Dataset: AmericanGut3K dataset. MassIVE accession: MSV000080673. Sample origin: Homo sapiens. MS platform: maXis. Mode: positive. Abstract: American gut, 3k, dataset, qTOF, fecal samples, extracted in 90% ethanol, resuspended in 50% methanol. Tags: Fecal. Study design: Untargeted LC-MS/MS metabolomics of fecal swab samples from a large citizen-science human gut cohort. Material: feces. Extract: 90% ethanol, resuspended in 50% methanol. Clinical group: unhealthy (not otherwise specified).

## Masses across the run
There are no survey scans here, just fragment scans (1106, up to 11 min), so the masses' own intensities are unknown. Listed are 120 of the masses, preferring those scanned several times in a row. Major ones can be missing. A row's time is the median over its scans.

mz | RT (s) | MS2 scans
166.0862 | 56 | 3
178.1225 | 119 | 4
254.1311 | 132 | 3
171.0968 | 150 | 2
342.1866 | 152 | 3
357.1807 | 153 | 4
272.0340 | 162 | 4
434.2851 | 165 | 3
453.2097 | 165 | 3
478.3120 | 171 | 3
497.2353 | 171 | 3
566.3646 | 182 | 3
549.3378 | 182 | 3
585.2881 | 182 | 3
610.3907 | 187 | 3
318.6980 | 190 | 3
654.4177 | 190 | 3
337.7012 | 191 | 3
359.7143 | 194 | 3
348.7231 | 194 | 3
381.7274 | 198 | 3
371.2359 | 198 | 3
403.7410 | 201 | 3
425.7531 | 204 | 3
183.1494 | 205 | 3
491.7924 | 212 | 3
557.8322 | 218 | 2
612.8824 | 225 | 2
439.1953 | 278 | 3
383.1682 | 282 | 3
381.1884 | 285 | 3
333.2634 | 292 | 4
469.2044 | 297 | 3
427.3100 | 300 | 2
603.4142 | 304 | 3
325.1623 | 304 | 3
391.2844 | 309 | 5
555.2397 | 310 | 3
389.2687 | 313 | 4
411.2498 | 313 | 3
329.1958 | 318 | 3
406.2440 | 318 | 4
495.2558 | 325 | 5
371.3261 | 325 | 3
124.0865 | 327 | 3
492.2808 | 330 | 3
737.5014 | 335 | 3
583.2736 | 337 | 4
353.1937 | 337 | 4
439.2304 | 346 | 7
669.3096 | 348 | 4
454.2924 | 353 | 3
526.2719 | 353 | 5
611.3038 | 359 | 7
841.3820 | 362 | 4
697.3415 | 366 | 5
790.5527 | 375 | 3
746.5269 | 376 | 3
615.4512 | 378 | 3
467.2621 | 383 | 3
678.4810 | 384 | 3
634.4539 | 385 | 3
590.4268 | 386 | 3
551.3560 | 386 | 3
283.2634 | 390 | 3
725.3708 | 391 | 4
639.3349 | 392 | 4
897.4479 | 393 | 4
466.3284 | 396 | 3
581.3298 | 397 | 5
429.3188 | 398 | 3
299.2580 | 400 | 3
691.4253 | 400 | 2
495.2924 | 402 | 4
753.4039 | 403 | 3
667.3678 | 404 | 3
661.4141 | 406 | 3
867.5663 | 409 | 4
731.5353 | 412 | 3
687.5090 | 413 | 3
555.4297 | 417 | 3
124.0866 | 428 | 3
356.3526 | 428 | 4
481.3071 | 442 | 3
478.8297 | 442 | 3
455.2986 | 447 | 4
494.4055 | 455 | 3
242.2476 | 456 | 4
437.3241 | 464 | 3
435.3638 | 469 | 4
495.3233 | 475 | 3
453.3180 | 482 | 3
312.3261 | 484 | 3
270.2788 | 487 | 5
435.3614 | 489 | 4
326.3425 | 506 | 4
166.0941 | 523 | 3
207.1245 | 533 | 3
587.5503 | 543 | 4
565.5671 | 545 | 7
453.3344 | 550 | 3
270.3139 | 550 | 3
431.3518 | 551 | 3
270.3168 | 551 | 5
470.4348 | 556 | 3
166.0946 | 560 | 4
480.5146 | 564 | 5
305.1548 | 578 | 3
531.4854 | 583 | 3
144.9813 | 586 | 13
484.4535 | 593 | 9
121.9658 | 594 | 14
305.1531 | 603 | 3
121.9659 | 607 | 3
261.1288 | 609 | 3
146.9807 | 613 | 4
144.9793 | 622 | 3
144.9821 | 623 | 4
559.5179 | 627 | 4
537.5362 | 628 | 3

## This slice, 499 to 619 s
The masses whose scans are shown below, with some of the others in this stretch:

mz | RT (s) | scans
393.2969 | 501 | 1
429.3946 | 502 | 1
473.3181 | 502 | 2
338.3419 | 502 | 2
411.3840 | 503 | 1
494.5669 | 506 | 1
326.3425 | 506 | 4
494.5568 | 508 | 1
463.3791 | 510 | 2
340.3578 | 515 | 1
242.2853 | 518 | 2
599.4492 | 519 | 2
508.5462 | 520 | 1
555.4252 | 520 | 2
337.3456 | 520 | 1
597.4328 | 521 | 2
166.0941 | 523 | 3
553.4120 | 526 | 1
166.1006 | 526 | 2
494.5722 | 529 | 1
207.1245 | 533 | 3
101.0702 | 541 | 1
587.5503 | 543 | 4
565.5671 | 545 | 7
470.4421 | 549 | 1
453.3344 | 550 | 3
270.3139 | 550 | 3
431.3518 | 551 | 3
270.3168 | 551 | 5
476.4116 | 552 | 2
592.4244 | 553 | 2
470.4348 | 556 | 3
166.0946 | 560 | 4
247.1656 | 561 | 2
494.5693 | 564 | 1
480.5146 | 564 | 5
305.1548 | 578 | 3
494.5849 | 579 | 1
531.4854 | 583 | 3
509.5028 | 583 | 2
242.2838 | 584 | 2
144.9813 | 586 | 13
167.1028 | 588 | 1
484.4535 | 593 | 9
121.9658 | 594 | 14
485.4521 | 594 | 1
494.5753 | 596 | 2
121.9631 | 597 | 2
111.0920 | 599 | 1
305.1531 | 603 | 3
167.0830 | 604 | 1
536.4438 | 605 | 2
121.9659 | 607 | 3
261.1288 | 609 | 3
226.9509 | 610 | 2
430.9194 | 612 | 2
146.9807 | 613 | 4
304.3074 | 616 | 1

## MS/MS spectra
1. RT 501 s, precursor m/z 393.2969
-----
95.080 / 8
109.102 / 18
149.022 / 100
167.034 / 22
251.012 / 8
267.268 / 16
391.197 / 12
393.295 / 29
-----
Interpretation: Ion formula probably C22H42NaO4+.

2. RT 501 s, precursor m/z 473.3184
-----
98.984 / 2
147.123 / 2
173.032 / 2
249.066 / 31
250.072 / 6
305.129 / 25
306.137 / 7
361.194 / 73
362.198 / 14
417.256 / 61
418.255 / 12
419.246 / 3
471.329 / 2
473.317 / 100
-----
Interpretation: Likely formula C29H45O3P ([M+H]+, ion C29H46O3P+). Class: Benzene and substituted derivatives.
Ranked candidates for C29H45O3P [M+H]+: CC(C)(C)c1ccc(OP(C)(=O)Oc2ccc(C(C)(C)C)cc2C(C)(C)C)c(C(C)(C)C)c1, p=0.25 | bis(2,4-ditert-butylphenyl) methyl phosphite, COP(Oc1ccc(C(C)(C)C)cc1C(C)(C)C)Oc1ccc(C(C)(C)C)cc1C(C)(C)C, p=0.14 | Cc1cc(C(C)(C)C)c(OP(O)Oc2ccc(C(C)(C)C)cc2C(C)(C)C)c(C(C)(C)C)c1, p=0.11 | not listed, p=0.50
Peak assignments: 249.066: C13H14O3P+ | 305.129: C17H22O3P+ | 306.137: C17H23O3P+• | 417.256: C25H38O3P+ (C4H8 lost) | 473.317: C29H46O3P+ precursor

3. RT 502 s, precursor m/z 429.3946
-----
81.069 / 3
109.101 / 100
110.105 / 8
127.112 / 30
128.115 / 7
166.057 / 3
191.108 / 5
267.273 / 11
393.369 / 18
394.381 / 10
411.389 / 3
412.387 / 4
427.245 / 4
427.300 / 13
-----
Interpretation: The ion is C26H53O4+. This scan alone may not settle the call.
Peak assignments: 109.101: C8H13+ | 127.112: C8H15O+

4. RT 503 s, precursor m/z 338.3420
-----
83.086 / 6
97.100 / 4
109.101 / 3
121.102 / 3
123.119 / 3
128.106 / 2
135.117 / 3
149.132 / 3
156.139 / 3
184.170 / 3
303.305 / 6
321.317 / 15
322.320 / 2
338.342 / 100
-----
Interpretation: Tentatively the lipid FA 22:1 amide (C22H43NO, [M+H]+).
Peak assignments: 83.086: C6H11+ | 97.100: C7H13+ | 109.101: C8H13+ | 121.102: C9H13+ | 135.117: C10H15+ | 149.132: C11H17+ | 184.170: C11H22NO+ | 303.305: C22H39+ (H2O + NH3 lost) | 338.342: C22H44NO+ precursor

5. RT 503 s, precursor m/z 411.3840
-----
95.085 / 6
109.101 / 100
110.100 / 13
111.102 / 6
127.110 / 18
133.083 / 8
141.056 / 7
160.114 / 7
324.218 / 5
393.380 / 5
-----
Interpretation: Likely formula C26H50O3 ([M+H]+, ion C26H51O3+). This scan alone may not settle the call.
Peak assignments: 95.085: C7H11+ | 109.101: C8H13+

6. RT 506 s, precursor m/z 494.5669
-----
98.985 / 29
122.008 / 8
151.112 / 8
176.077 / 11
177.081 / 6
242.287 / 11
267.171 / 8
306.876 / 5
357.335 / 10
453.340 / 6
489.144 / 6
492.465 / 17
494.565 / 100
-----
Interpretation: Ion formula probably C34H72N+. This scan alone may not settle the call.

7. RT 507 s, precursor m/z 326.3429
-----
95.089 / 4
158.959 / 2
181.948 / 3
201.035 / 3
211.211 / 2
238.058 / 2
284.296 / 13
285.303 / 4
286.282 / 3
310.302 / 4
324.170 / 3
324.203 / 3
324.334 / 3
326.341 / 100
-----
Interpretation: The ion is C21H44NO+. This scan alone may not settle the call.

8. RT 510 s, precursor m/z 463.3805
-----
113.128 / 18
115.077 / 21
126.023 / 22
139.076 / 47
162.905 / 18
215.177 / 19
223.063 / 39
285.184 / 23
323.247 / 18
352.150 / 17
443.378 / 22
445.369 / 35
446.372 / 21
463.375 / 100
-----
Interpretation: The ion is C29H51O4+. This scan alone may not settle the call. Some main peaks are unassigned, so the spectrum may be mixed.

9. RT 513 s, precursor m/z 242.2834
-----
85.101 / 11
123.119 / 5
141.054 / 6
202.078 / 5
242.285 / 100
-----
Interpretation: The ion is C16H36N+.

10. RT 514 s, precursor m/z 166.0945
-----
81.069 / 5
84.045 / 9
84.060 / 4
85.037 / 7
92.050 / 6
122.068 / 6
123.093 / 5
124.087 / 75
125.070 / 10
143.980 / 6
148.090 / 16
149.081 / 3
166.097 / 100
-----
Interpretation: Likely formula C8H11N3O ([M+H]+, ion C8H12N3O+).
Ranked candidates for C8H11N3O [M+H]+: CC(=O)Nc1ccc(C)c(N)n1 (in silico), p=0.08 | CC(=O)Nc1cc(C)cc(N)n1 (in silico), p=0.04 | CC(=O)Nc1nc(N)ccc1C (in silico), p=0.03 | not listed, p=0.85
Peak assignments: 81.069: C6H9+ (C2H3N3O lost) | 84.045: C4H6NO+ (C4H6N2 lost) | 92.050: C6H6N+ (C2H6N2O lost) | 124.087: C6H10N3+ (C2H2O lost) | 125.070: C6H9N2O+ (C2H3N lost) | 166.097: C8H12N3O+ precursor

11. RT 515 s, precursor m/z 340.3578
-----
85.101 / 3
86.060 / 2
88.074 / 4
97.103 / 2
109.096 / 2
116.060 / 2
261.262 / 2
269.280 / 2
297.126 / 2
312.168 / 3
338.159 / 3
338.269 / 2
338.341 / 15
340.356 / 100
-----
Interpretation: Likely formula C22H45NO ([M+H]+, ion C22H46NO+).

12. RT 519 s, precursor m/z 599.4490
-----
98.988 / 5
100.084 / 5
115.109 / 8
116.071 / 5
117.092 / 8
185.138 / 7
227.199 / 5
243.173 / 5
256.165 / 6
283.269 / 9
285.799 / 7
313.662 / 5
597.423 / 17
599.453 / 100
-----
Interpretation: Ion formula probably C34H63O8+. This scan alone may not settle the call.

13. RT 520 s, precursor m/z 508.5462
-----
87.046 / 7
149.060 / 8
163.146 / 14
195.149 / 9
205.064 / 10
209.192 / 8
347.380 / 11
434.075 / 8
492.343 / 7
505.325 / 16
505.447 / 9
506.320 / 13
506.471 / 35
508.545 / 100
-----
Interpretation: Ion formula probably C34H70NO+. This scan alone may not settle the call.

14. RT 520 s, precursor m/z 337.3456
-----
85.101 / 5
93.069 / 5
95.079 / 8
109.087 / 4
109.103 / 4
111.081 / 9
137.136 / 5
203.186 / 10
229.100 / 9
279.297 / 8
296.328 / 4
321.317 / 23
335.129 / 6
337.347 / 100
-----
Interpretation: The ion is C23H45O+. This scan alone may not settle the call.

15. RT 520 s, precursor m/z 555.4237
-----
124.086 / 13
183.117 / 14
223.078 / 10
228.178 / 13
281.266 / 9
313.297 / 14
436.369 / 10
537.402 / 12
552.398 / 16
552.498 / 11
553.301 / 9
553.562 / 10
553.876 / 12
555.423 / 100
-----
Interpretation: The ion is C30H60NaO7+. This scan alone may not settle the call.

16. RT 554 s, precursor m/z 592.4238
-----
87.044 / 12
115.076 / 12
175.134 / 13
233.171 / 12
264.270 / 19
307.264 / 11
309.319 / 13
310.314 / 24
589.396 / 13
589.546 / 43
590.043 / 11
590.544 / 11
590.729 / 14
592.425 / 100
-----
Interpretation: Low-mass fragments fit 115.076 C6H11O2+, 87.044 C4H7O2+.

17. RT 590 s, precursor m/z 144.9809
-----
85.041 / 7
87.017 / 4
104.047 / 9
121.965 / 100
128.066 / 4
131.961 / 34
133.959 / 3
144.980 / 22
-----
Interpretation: Ion formula probably C2H7ClO3P+. This scan alone may not settle the call. Some main peaks are unassigned, so the spectrum may be mixed.

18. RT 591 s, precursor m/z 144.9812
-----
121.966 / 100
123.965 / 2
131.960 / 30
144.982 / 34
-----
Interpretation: Likely inorganic or metal-containing ion.

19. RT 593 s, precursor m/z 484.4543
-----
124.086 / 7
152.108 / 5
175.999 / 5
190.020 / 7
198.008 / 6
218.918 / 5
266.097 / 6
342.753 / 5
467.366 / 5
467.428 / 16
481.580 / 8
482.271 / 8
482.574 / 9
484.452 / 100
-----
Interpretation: Neutral losses: NH3 to 467.428. Low-mass fragments fit 124.086 C6H10N3+.

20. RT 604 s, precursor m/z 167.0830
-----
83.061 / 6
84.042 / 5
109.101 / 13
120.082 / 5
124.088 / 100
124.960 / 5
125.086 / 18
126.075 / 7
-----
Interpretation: Low-mass fragments fit 83.061 C4H7N2+.

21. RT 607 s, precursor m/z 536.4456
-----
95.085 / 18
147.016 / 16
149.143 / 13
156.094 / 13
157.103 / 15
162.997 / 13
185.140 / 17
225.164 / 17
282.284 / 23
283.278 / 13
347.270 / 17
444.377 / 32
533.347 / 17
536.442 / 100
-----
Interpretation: Low-mass fragments fit 95.085 C7H11+.

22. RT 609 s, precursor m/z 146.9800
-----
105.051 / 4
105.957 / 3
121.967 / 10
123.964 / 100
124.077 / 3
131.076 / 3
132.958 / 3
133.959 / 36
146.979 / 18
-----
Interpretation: Likely inorganic or metal-containing ion.

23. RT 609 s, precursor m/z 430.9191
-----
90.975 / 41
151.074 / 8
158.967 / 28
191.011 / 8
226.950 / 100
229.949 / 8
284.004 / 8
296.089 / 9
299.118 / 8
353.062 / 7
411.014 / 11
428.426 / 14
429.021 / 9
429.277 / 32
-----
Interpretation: Likely inorganic or metal-containing ion.

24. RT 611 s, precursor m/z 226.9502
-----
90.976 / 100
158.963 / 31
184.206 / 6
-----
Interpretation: Likely salt cluster ion. This scan alone may not settle the call.

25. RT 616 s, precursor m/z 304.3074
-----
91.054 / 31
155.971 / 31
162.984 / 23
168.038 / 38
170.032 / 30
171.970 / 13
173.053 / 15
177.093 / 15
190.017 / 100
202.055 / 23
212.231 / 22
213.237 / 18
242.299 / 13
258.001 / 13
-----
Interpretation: Low-mass fragments fit 91.054 C7H7+. Often a marker: 91.054 (benzyl or tropylium); isomers are possible.

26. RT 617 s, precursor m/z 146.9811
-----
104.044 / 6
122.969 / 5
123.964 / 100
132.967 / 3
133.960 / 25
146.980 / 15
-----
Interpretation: Likely inorganic or metal-containing ion.

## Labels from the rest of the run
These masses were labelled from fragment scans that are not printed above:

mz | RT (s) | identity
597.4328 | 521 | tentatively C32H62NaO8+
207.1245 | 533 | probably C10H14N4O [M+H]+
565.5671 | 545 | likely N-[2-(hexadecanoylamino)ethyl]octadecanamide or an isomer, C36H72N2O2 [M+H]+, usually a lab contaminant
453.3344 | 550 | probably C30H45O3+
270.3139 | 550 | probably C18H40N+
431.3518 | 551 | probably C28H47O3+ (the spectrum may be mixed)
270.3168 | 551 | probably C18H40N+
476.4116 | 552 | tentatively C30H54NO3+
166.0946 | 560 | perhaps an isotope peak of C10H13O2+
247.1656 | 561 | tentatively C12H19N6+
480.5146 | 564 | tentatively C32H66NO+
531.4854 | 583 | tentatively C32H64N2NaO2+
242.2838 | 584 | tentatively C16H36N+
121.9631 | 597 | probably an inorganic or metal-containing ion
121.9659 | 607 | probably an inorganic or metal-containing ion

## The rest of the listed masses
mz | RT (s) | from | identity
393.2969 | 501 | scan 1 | tentatively C22H42NaO4+
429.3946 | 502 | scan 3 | probably C26H53O4+
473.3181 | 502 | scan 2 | probably C29H45O3P [M+H]+
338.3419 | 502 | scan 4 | tentatively FA 22:1 amide, C22H43NO [M+H]+, usually a lab contaminant
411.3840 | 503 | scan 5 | probably C26H50O3 [M+H]+
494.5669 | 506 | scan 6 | tentatively C34H72N+
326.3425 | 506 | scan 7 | probably C21H44NO+
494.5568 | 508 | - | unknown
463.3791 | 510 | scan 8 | probably C29H51O4+ (the spectrum may be mixed)
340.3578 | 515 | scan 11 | probably C22H45NO [M+H]+
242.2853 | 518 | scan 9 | probably C16H36N+
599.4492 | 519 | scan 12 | tentatively C34H63O8+
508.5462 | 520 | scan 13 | tentatively C34H70NO+
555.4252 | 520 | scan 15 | probably C30H60NaO7+
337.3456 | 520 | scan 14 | probably C23H45O+
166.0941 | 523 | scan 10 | probably C8H11N3O [M+H]+
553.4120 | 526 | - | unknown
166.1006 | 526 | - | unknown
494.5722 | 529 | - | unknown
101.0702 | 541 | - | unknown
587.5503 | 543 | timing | probably [M+Na]+ of the molecule that gives 565.5671 (likely N-[2-(hexadecanoylamino)ethyl]octadecanamide or an isomer), usually a lab contaminant
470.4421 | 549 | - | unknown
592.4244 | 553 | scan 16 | unknown
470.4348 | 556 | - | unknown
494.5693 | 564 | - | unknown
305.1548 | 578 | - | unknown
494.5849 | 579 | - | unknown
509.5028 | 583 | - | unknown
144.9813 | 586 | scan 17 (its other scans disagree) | tentatively C2H7ClO3P+ (the spectrum may be mixed)
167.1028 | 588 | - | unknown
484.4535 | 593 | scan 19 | unknown
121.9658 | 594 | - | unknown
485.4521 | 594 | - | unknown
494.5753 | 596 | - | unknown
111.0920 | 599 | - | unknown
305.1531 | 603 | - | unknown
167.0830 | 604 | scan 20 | unknown
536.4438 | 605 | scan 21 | unknown
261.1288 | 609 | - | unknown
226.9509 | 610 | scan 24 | probably a salt cluster ion
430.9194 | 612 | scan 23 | probably an inorganic or metal-containing ion
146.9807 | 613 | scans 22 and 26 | probably an inorganic or metal-containing ion
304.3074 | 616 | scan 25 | unknown

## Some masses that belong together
- At 545 s, 2 masses probably come from one molecule, likely N-[2-(hexadecanoylamino)ethyl]octadecanamide or an isomer (C36H72N2O2), usually a lab contaminant: 565.5671 [M+H]+ and 587.5503 [M+Na]+.